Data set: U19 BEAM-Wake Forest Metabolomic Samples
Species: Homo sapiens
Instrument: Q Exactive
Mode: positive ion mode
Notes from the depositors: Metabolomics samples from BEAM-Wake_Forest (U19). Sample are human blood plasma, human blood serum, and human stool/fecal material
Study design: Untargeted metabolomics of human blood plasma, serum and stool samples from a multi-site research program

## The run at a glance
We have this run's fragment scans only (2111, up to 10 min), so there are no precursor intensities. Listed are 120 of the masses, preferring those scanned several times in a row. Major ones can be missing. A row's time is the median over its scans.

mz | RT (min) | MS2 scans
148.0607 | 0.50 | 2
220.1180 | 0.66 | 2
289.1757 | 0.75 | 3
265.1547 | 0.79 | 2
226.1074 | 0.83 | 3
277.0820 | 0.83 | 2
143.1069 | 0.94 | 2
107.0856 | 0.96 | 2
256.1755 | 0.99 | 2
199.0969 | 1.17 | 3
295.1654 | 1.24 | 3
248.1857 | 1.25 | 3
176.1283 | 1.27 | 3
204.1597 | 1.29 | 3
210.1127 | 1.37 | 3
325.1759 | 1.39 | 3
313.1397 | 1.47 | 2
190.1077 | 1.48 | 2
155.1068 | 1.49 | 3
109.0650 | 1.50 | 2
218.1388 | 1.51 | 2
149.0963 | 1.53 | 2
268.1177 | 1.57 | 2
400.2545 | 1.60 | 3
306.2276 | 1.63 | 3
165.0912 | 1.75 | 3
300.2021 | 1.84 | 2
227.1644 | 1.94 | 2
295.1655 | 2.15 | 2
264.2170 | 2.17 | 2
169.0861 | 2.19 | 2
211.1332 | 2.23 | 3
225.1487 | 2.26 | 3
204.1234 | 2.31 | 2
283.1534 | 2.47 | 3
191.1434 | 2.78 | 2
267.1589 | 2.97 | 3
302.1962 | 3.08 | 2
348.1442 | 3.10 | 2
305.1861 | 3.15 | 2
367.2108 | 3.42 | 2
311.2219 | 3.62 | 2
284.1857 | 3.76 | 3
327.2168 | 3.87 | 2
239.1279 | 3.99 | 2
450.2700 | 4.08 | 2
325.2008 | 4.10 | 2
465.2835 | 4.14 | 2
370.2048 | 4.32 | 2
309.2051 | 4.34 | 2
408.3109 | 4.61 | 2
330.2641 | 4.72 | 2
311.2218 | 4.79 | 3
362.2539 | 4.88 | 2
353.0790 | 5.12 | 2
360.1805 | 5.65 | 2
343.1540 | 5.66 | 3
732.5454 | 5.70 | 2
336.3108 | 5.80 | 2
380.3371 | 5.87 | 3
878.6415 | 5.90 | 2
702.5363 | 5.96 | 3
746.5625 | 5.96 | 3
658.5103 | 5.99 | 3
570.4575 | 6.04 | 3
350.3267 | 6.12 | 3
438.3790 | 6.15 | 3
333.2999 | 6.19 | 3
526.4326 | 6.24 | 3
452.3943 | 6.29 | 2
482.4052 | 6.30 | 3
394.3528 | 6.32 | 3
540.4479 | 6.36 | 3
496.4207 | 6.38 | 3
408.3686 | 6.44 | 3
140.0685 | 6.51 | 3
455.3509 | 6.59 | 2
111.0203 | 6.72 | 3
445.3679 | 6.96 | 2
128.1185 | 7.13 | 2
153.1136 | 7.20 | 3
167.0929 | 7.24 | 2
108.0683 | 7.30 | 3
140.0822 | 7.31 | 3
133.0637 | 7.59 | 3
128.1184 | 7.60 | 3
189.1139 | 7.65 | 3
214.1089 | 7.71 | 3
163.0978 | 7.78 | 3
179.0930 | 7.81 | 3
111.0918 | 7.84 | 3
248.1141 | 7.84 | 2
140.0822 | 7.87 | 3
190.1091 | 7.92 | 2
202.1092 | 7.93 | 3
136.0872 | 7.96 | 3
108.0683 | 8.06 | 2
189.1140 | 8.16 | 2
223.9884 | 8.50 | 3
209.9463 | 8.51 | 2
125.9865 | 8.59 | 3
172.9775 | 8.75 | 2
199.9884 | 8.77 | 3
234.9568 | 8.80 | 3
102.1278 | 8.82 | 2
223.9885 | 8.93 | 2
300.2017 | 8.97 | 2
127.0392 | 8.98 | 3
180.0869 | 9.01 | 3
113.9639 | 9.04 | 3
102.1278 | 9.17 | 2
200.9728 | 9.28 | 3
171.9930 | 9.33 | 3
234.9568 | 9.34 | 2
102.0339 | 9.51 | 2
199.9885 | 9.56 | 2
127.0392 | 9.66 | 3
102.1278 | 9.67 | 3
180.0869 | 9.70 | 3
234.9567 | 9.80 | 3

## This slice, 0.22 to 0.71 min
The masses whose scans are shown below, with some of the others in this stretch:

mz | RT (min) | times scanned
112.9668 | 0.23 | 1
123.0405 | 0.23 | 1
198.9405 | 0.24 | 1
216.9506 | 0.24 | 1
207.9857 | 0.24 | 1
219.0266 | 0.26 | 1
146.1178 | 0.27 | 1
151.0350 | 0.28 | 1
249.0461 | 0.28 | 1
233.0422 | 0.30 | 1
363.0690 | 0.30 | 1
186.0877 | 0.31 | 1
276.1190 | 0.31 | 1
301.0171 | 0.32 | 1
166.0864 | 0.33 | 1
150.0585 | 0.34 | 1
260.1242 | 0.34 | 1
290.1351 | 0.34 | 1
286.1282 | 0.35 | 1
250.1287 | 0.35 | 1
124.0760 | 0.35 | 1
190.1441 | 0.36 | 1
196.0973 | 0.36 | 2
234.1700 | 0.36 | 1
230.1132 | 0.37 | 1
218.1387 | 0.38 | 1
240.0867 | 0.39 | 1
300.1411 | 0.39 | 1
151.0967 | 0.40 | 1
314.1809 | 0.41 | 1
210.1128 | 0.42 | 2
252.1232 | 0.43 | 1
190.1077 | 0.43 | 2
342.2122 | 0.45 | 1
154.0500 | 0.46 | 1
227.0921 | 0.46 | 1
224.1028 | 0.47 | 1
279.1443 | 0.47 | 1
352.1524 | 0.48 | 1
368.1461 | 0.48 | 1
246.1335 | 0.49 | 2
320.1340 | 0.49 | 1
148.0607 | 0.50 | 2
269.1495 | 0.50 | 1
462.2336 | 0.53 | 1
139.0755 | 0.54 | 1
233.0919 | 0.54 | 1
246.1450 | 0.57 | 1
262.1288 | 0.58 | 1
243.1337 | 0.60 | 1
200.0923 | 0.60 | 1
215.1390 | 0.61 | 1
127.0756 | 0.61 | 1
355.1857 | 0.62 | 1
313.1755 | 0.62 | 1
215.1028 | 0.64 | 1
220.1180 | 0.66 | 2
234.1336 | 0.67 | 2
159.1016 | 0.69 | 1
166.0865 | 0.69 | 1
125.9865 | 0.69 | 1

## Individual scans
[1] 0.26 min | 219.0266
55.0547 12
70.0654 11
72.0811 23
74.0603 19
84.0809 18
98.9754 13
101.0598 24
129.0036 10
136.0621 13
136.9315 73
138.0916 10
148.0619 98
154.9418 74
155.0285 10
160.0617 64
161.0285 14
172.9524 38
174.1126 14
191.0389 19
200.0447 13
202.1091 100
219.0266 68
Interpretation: Low-mass fragments fit 74.0603 C3H8NO+, 70.0654 C4H8N+.

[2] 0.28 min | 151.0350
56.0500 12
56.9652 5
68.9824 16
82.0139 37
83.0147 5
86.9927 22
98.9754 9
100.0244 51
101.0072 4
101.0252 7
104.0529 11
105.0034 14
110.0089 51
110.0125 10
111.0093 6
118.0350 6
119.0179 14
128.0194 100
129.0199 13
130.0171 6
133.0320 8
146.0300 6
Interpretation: Reads as magnesium adduct ion (MgC5H7N2O2+). A better scan would help confirm this.

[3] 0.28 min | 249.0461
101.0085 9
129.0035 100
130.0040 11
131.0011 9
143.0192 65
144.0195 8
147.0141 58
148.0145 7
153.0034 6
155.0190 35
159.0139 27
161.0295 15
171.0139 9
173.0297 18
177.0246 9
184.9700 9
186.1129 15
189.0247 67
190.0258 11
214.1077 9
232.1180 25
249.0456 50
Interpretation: Mass differences fit C2H4O2 to 189.0247.

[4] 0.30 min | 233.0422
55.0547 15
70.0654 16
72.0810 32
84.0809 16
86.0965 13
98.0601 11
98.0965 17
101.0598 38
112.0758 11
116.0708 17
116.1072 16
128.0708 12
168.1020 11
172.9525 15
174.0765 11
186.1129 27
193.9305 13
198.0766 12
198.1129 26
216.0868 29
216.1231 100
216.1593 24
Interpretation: Low-mass fragments fit 128.0708 C6H10NO2+, 116.0708 C5H10NO2+, 98.0601 C5H8NO+, 84.0809 C5H10N+, 72.0810 C4H10N+, 70.0654 C4H8N+, 55.0547 C4H7+.

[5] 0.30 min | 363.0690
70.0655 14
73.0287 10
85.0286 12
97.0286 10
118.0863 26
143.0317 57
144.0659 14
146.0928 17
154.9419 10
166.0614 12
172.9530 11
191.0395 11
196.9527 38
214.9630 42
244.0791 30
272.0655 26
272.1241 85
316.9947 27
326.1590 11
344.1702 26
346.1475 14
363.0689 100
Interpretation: Low-mass fragments fit 146.0928 C5H12N3O2+, 144.0659 C6H10NO3+, 118.0863 C5H12NO2+, 97.0286 C5H5O2+, 85.0286 C4H5O2+, 73.0287 C3H5O2+, 70.0655 C4H8N+.

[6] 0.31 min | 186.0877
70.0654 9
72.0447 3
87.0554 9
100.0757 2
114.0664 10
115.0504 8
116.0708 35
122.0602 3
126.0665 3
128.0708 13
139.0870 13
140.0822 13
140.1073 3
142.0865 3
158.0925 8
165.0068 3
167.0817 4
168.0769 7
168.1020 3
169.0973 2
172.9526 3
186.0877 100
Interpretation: Best ion formula, uncertain: C7H12N3O3+.
Fragment ions:
- 70.0654 C4H8N+
- 72.0447 C3H6NO+
- 87.0554 C3H7N2O+ (C4H5NO2 lost)
- 100.0757 C5H10NO+ (C2H2N2O2 lost)
- 114.0664 C4H8N3O+ (C3H4O2 lost)
- 115.0504 C4H7N2O2+ (C3H5NO lost)
- 116.0708 C5H10NO2+ (C2H2N2O lost)
- 126.0665 C5H8N3O+ (C2H4O2 lost)
- 128.0708 C6H10NO2+ (CH2N2O lost)
- 140.0822 C6H10N3O+ (CH2O2 lost)
- 158.0925 C6H12N3O2+ (CO lost)
- 168.0769 C7H10N3O2+ (H2O lost)
- 186.0877 precursor
Ranked candidates for C7H11N3O3 [M+H]+:
- N=C(N)C(=O)N1CCCC1C(=O)O (in silico) 0.11
- other 0.89

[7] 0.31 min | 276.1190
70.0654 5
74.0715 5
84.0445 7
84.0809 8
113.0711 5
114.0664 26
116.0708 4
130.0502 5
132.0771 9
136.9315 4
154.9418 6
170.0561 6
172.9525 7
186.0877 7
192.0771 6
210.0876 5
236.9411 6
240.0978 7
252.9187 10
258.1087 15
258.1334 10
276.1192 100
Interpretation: C10H18N3O6+; most likely C10H17N3O6 as [M+H]+. No structure assigned.
Fragment ions:
- 70.0654 C4H8N+
- 84.0445 C4H6NO+
- 84.0809 C5H10N+
- 113.0711 C5H9N2O+
- 114.0664 C4H8N3O+
- 130.0502 C5H8NO3+
- 132.0771 C4H10N3O2+
- 170.0561 C6H8N3O3+
- 186.0877 C7H12N3O3+ (C3H6O3 lost)
- 192.0771 C9H10N3O2+
- 210.0876 C9H12N3O3+
- 240.0978 C10H14N3O4+ (2 H2O lost)
- 258.1087 C10H16N3O5+ (H2O lost)
- 276.1192 precursor
Ranked candidates:
- CN1CC(=O)NC1=NC(CC(O)C(O)CO)C(=O)O as [M+H]+ 0.07
- CN(CC(=O)OC(C=O)C(O)C(O)C(O)CO)C(=N)N as [M+H-H2O]+ 0.04
- other 0.89

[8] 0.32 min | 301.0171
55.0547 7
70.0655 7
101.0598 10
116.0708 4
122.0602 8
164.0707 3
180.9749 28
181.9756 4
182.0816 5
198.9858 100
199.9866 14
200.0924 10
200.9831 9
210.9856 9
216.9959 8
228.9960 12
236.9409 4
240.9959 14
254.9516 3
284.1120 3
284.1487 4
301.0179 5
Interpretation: Mass differences fit C2H4O2 to 240.9959. Low-mass fragments fit 70.0655 C4H8N+, 55.0547 C4H7+.

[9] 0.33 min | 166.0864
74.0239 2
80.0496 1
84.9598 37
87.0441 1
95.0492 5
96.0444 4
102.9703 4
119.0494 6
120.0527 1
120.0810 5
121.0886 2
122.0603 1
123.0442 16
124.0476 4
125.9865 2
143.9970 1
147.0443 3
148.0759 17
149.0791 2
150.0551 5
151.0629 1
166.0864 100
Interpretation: C9H12NO2+; most likely C9H11NO2 as [M+H]+. No structure assigned.
Fragment ions:
- 74.0239 C2H4NO2+ (C7H8 lost)
- 87.0441 C4H7O2+ (C5H5N lost)
- 95.0492 C6H7O+ (C3H5NO lost)
- 96.0444 C5H6NO+ (C4H6O lost)
- 119.0494 C8H7O+ (CH5NO lost)
- 120.0810 C8H10N+ (CH2O2 lost)
- 123.0442 C7H7O2+ (C2H5N lost)
- 148.0759 C9H10NO+ (H2O lost)
- 150.0551 C8H8NO2+ (CH4 lost)
- 166.0864 precursor

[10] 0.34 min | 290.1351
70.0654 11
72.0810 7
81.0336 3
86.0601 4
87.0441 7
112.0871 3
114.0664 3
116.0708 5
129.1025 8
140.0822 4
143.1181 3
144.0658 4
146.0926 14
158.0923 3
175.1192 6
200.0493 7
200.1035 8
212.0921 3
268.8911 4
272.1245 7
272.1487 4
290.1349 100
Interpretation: C11H20N3O6+; most likely C11H19N3O6 as [M+H]+. No structure assigned.
Fragment ions:
- 70.0654 C4H8N+
- 72.0810 C4H10N+
- 81.0336 C5H5O+
- 86.0601 C4H8NO+
- 87.0441 C4H7O2+
- 112.0871 C5H10N3+
- 114.0664 C4H8N3O+
- 116.0708 C5H10NO2+
- 129.1025 C6H13N2O+
- 140.0822 C6H10N3O+
- 143.1181 C7H15N2O+
- 144.0658 C6H10NO3+
- 146.0926 C5H12N3O2+
- 158.0923 C6H12N3O2+
- 200.1035 C8H14N3O3+ (C3H6O3 lost)
- 212.0921 C10H14NO4+ (CH6N2O2 lost)
- 272.1245 C11H18N3O5+ (H2O lost)
- 290.1349 precursor

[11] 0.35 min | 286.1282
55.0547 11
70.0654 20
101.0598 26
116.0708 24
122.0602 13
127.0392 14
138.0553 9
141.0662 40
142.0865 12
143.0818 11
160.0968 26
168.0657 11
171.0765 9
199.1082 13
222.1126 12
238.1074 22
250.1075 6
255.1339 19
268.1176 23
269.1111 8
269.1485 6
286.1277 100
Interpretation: C13H20NO6+; most likely C13H19NO6 as [M+H]+. No structure assigned. A better scan would help confirm this.
Fragment ions:
- 55.0547 C4H7+
- 70.0654 C4H8N+
- 101.0598 C5H9O2+
- 116.0708 C5H10NO2+
- 122.0602 C7H8NO+
- 127.0392 C6H7O3+
- 138.0553 C7H8NO2+
- 142.0865 C7H12NO2+
- 160.0968 C7H14NO3+
- 168.0657 C8H10NO3+
- 222.1126 C12H16NO3+ (CH2O2 + H2O lost)
- 238.1074 C12H16NO4+ (CH4O2 lost)
- 250.1075 C13H16NO4+ (2 H2O lost)
- 268.1176 C13H18NO5+ (H2O lost)
- 286.1277 precursor
Ranked candidates for C13H19NO6 [M+H]+:
- 5-hydroxymethyl-2-furoylcarnitine, C[N+](C)(C)CC(CC(=O)[O-])OC(=O)c1ccc(CO)o1 0.41
- C=C(C(=C)C(=O)OC(CC(=O)[O-])C[N+](C)(C)C)C(=O)O 0.05
- other 0.54

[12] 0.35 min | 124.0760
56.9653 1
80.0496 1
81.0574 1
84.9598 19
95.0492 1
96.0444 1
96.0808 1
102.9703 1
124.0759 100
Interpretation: Best ion formula, uncertain: C7H10NO+. A better scan would help confirm this.

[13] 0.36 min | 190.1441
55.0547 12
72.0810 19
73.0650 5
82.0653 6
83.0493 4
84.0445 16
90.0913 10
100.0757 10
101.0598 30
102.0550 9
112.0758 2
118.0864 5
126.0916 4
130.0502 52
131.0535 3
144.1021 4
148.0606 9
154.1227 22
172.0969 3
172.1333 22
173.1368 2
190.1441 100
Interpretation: C9H20NO3+; most likely C9H19NO3 as [M+H]+. No structure assigned.
Fragment ions:
- 55.0547 C4H7+
- 72.0810 C4H10N+
- 73.0650 C4H9O+
- 82.0653 C5H8N+
- 83.0493 C5H7O+
- 84.0445 C4H6NO+
- 90.0913 C4H12NO+
- 100.0757 C5H10NO+ (C4H10O2 lost)
- 101.0598 C5H9O2+ (C4H11NO lost)
- 102.0550 C4H8NO2+ (C5H12O lost)
- 112.0758 C6H10NO+
- 118.0864 C5H12NO2+ (C4H8O lost)
- 126.0916 C7H12NO+
- 144.1021 C7H14NO2+ (C2H6O lost)
- 154.1227 C9H16NO+ (2 H2O lost)
- 172.1333 C9H18NO2+ (H2O lost)
- 190.1441 precursor

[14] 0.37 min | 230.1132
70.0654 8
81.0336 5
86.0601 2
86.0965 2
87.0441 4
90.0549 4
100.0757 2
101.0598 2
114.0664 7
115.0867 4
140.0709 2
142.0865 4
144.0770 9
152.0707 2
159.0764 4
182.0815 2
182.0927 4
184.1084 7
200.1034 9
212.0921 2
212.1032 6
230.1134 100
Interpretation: C9H16N3O4+; most likely C9H15N3O4 as [M+H]+. No structure assigned. A better scan would help confirm this.
Fragment ions:
- 70.0654 C4H8N+
- 81.0336 C5H5O+
- 86.0601 C4H8NO+
- 86.0965 C5H12N+
- 87.0441 C4H7O2+
- 90.0549 C3H8NO2+
- 100.0757 C5H10NO+
- 101.0598 C5H9O2+
- 114.0664 C4H8N3O+
- 115.0867 C5H11N2O+
- 140.0709 C7H10NO2+ (C2H6N2O2 lost)
- 142.0865 C7H12NO2+ (C2H4N2O2 lost)
- 144.0770 C5H10N3O2+ (C4H6O2 lost)
- 152.0707 C8H10NO2+ (CH6N2O2 lost)
- 159.0764 C6H11N2O3+ (C3H5NO lost)
- 182.0927 C8H12N3O2+ (CH4O2 lost)
- 184.1084 C8H14N3O2+ (CH2O2 lost)
- 200.1034 C8H14N3O3+ (CH2O lost)
- 212.1032 C9H14N3O3+ (H2O lost)
- 230.1134 precursor

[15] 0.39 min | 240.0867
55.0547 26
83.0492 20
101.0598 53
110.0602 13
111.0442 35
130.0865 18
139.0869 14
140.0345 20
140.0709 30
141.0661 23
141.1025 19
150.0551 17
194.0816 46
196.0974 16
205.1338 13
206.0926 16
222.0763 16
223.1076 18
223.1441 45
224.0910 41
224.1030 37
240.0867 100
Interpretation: C11H14NO5+; most likely C11H13NO5 as [M+H]+. No structure assigned.
Fragment ions:
- 55.0547 C4H7+
- 83.0492 C5H7O+
- 101.0598 C5H9O2+
- 110.0602 C6H8NO+
- 111.0442 C6H7O2+
- 140.0345 C6H6NO3+
- 140.0709 C7H10NO2+
- 150.0551 C8H8NO2+ (C3H6O3 lost)
- 194.0816 C10H12NO3+ (CH2O2 lost)
- 196.0974 C10H14NO3+ (CO2 lost)
- 222.0763 C11H12NO4+ (H2O lost)
- 240.0867 precursor

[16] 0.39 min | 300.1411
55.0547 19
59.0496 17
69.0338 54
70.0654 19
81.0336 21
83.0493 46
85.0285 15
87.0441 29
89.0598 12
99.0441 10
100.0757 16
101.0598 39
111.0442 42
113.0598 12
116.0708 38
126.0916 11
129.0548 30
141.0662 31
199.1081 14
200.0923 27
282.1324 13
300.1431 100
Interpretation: Low-mass fragments fit 129.0548 C6H9O3+, 126.0916 C7H12NO+, 116.0708 C5H10NO2+, 113.0598 C6H9O2+, 101.0598 C5H9O2+, 100.0757 C5H10NO+, 99.0441 C5H7O2+, 89.0598 C4H9O2+, 87.0441 C4H7O2+, 85.0285 C4H5O2+, 83.0493 C5H7O+, 81.0336 C5H5O+, 70.0654 C4H8N+, 69.0338 C4H5O+, 59.0496 C3H7O+, 55.0547 C4H7+. Ranked ion formulas (unconfirmed): C12H23NNaO6+ 0.12.

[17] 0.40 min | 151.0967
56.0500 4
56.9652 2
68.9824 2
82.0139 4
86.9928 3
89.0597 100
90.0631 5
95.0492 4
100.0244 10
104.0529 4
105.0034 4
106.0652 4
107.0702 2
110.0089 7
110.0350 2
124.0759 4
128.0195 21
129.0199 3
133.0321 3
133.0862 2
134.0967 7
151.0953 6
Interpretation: [M+H]+ of C6H14O4, probably Triethylene glycol, OCCOCCOCCO. Likely class: Organooxygen compounds.
Fragment ions:
- 89.0597 C4H9O2+ (C2H6O2 lost)
- 151.0953 precursor
Ranked candidates for C6H14O4 [M+H]+:
- Triethylene glycol, OCCOCCOCCO 0.77
- other 0.23

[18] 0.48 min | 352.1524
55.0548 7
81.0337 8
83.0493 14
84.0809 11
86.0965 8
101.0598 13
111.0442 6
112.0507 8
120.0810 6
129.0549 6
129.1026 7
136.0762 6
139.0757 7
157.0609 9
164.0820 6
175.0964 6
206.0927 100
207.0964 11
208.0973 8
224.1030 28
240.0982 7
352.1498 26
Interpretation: Low-mass fragments fit 157.0609 C6H9N2O3+, 139.0757 C8H11O2+, 136.0762 C8H10NO+, 129.1026 C6H13N2O+, 129.0549 C6H9O3+, 120.0810 C8H10N+, 112.0507 C4H6N3O+, 111.0442 C6H7O2+, 101.0598 C5H9O2+, 86.0965 C5H12N+, 84.0809 C5H10N+, 83.0493 C5H7O+, 81.0337 C5H5O+, 55.0548 C4H7+.

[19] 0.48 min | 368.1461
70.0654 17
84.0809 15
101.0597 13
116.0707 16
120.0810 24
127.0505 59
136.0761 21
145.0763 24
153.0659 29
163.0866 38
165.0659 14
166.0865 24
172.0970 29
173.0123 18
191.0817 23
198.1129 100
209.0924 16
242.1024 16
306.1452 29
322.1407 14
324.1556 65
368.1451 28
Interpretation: C16H22N3O7+; most likely C16H21N3O7 as [M+H]+. No structure assigned.
Fragment ions:
- 70.0654 C4H8N+
- 84.0809 C5H10N+
- 101.0597 C5H9O2+
- 116.0707 C5H10NO2+
- 120.0810 C8H10N+
- 127.0505 C5H7N2O2+
- 136.0761 C8H10NO+
- 145.0763 C9H9N2+
- 153.0659 C7H9N2O2+
- 163.0866 C9H11N2O+
- 165.0659 C8H9N2O2+
- 166.0865 C9H12NO2+
- 172.0970 C8H14NO3+
- 191.0817 C10H11N2O2+
- 198.1129 C10H16NO3+
- 209.0924 C10H13N2O3+
- 242.1024 C11H16NO5+
- 306.1452 C15H20N3O4+ (CH2O3 lost)
- 322.1407 C15H20N3O5+ (CH2O2 lost)
- 324.1556 C15H22N3O5+ (CO2 lost)
- 368.1451 precursor

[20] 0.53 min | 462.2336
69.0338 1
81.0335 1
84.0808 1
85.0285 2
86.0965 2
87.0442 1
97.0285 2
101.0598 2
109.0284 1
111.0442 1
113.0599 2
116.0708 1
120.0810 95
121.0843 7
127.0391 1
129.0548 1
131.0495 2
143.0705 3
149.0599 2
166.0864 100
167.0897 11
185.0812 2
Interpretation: Low-mass fragments fit 120.0810 C8H10N+. Ranked ion formulas (unconfirmed): C21H36NO10+ 0.78. If right, neutral C21H32O10, [M+NH4]+.

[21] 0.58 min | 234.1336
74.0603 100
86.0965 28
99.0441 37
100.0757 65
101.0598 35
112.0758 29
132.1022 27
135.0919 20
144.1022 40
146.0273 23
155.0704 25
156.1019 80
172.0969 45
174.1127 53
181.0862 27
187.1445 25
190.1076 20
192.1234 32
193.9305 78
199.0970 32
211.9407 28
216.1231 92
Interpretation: C10H20NO5+; most likely C10H19NO5 as [M+H]+. No structure assigned.
Fragment ions:
- 74.0603 C3H8NO+
- 86.0965 C5H12N+
- 99.0441 C5H7O2+
- 100.0757 C5H10NO+
- 101.0598 C5H9O2+
- 112.0758 C6H10NO+
- 132.1022 C6H14NO2+
- 144.1022 C7H14NO2+ (C3H6O3 lost)
- 155.0704 C8H11O3+
- 156.1019 C8H14NO2+ (C2H6O3 lost)
- 172.0969 C8H14NO3+ (C2H6O2 lost)
- 174.1127 C8H16NO3+ (C2H4O2 lost)
- 181.0862 C10H13O3+ (2 H2O + NH3 lost)
- 190.1076 C8H16NO4+ (C2H4O lost)
- 192.1234 C8H18NO4+ (C2H2O lost)
- 199.0970 C10H15O4+ (H2O + NH3 lost)
- 216.1231 C10H18NO4+ (H2O lost)

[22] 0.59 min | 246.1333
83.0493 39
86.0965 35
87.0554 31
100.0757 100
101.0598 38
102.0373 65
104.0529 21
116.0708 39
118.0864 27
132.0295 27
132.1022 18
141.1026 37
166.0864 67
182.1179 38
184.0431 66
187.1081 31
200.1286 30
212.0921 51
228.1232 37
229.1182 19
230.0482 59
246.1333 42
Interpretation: C11H20NO5+; most likely C11H19NO5 as [M+H]+. No structure assigned.
Fragment ions:
- 83.0493 C5H7O+
- 86.0965 C5H12N+
- 100.0757 C5H10NO+
- 101.0598 C5H9O2+
- 116.0708 C5H10NO2+
- 118.0864 C5H12NO2+
- 132.0295 C4H6NO4+
- 132.1022 C6H14NO2+
- 166.0864 C9H12NO2+
- 182.1179 C10H16NO2+ (CH2O2 + H2O lost)
- 200.1286 C10H18NO3+ (CH2O2 lost)
- 212.0921 C10H14NO4+
- 228.1232 C11H18NO4+ (H2O lost)
- 246.1333 precursor

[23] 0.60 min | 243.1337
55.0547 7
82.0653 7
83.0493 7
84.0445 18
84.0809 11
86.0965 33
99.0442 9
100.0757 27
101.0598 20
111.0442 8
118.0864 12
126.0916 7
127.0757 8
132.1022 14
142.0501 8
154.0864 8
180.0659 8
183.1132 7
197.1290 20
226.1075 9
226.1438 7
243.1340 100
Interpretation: Composition C11H19N2O4+; not identified further.
Fragment ions:
- 55.0547 C4H7+
- 82.0653 C5H8N+
- 83.0493 C5H7O+
- 84.0445 C4H6NO+
- 84.0809 C5H10N+
- 86.0965 C5H12N+
- 99.0442 C5H7O2+
- 100.0757 C5H10NO+
- 101.0598 C5H9O2+
- 111.0442 C6H7O2+
- 118.0864 C5H12NO2+
- 126.0916 C7H12NO+
- 127.0757 C7H11O2+
- 132.1022 C6H14NO2+
- 142.0501 C6H8NO3+
- 154.0864 C8H12NO2+ (C3H7NO2 lost)
- 180.0659 C9H10NO3+
- 183.1132 C9H15N2O2+ (C2H4O2 lost)
- 197.1290 C10H17N2O2+ (CH2O2 lost)
- 226.1075 C11H16NO4+ (NH3 lost)
- 243.1340 precursor

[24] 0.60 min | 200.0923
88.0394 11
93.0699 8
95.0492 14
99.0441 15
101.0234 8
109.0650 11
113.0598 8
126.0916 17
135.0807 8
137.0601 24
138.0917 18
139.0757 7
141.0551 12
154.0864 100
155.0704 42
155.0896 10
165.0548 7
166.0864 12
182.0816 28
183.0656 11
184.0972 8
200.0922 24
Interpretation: Composition C9H14NO4+; not identified further.
Fragment ions:
- 88.0394 C3H6NO2+
- 93.0699 C7H9+
- 95.0492 C6H7O+
- 99.0441 C5H7O2+
- 101.0234 C4H5O3+ (C5H9NO lost)
- 109.0650 C7H9O+ (C2H5NO3 lost)
- 113.0598 C6H9O2+ (C3H5NO2 lost)
- 126.0916 C7H12NO+ (C2H2O3 lost)
- 137.0601 C8H9O2+ (CH5NO2 lost)
- 138.0917 C8H12NO+ (CH2O3 lost)
- 139.0757 C8H11O2+ (CH3NO2 lost)
- 141.0551 C7H9O3+ (C2H5NO lost)
- 154.0864 C8H12NO2+ (CH2O2 lost)
- 155.0704 C8H11O3+ (CH3NO lost)
- 165.0548 C9H9O3+ (H2O + NH3 lost)
- 182.0816 C9H12NO3+ (H2O lost)
- 183.0656 C9H11O4+ (NH3 lost)
- 200.0922 precursor

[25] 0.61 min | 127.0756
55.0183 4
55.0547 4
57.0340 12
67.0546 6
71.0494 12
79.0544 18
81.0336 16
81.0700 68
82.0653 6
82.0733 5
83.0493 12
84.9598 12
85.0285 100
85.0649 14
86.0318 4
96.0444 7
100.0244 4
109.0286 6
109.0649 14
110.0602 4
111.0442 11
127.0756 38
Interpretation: Composition C7H11O2+; not identified further.
Fragment ions:
- 55.0547 C4H7+ (C3H4O2 lost)
- 57.0340 C3H5O+ (C4H6O lost)
- 67.0546 C5H7+ (C2H4O2 lost)
- 71.0494 C4H7O+ (C3H4O lost)
- 79.0544 C6H7+ (CH4O2 lost)
- 81.0336 C5H5O+ (C2H6O lost)
- 81.0700 C6H9+ (CH2O2 lost)
- 83.0493 C5H7O+ (C2H4O lost)
- 85.0285 C4H5O2+ (C3H6 lost)
- 85.0649 C5H9O+ (C2H2O lost)
- 109.0649 C7H9O+ (H2O lost)
- 111.0442 C6H7O2+ (CH4 lost)
- 127.0756 precursor

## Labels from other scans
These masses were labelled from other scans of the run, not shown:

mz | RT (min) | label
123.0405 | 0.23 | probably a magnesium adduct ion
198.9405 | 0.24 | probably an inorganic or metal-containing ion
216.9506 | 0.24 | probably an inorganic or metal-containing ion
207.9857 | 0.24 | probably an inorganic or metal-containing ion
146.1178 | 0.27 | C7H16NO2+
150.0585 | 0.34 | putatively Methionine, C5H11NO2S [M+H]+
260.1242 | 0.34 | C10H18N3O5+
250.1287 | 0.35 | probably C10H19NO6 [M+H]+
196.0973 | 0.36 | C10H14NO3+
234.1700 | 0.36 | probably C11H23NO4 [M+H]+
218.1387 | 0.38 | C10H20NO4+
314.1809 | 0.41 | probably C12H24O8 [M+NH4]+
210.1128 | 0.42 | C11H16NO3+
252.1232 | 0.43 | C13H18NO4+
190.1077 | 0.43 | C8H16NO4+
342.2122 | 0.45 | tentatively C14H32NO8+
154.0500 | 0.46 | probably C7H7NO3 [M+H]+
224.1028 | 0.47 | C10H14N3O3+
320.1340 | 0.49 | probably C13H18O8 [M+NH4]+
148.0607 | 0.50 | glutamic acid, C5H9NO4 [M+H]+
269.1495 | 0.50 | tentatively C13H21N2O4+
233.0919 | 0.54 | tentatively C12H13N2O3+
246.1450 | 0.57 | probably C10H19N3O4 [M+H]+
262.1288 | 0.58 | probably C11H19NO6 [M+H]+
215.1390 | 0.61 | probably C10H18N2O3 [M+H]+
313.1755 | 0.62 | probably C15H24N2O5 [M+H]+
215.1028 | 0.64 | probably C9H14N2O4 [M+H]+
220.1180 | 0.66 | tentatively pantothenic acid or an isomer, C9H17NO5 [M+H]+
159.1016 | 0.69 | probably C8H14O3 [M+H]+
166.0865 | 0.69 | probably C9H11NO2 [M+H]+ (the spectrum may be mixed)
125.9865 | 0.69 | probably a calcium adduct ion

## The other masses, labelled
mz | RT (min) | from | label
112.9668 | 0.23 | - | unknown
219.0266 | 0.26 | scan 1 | unknown
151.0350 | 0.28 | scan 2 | probably a magnesium adduct ion
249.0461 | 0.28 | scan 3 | unknown
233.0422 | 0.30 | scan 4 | unknown
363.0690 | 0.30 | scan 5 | unknown
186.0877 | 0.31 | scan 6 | tentatively C7H12N3O3+
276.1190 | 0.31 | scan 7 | probably C10H17N3O6 [M+H]+
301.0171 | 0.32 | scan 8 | unknown
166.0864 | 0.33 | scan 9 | probably C9H11NO2 [M+H]+
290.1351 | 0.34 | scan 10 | probably C11H19N3O6 [M+H]+
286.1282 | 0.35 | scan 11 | probably C13H19NO6 [M+H]+
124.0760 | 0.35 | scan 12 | tentatively C7H10NO+
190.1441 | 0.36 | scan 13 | probably C9H19NO3 [M+H]+
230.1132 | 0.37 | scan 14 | probably C9H15N3O4 [M+H]+
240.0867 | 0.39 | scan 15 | probably C11H13NO5 [M+H]+
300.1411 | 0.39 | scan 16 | unknown
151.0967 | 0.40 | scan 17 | likely Triethylene glycol, C6H14O4 [M+H]+, usually a lab contaminant
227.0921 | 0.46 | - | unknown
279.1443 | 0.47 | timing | probably [M+H-H2O]+ of the molecule that gives 314.1809 (C12H24O8)
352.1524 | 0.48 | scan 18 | unknown
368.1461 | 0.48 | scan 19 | probably C16H21N3O7 [M+H]+
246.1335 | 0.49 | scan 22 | probably C11H19NO5 [M+H]+
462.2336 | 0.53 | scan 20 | unknown
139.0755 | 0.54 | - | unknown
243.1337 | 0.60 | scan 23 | C11H19N2O4+
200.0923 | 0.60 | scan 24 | C9H14NO4+
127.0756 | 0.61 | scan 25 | C7H11O2+
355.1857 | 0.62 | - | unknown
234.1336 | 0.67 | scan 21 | probably C10H19NO5 [M+H]+

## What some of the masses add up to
- At 0.41 min, 2 masses probably come from one molecule, C12H24O8: 314.1809 [M+NH4]+ and 279.1443 [M+H-H2O]+.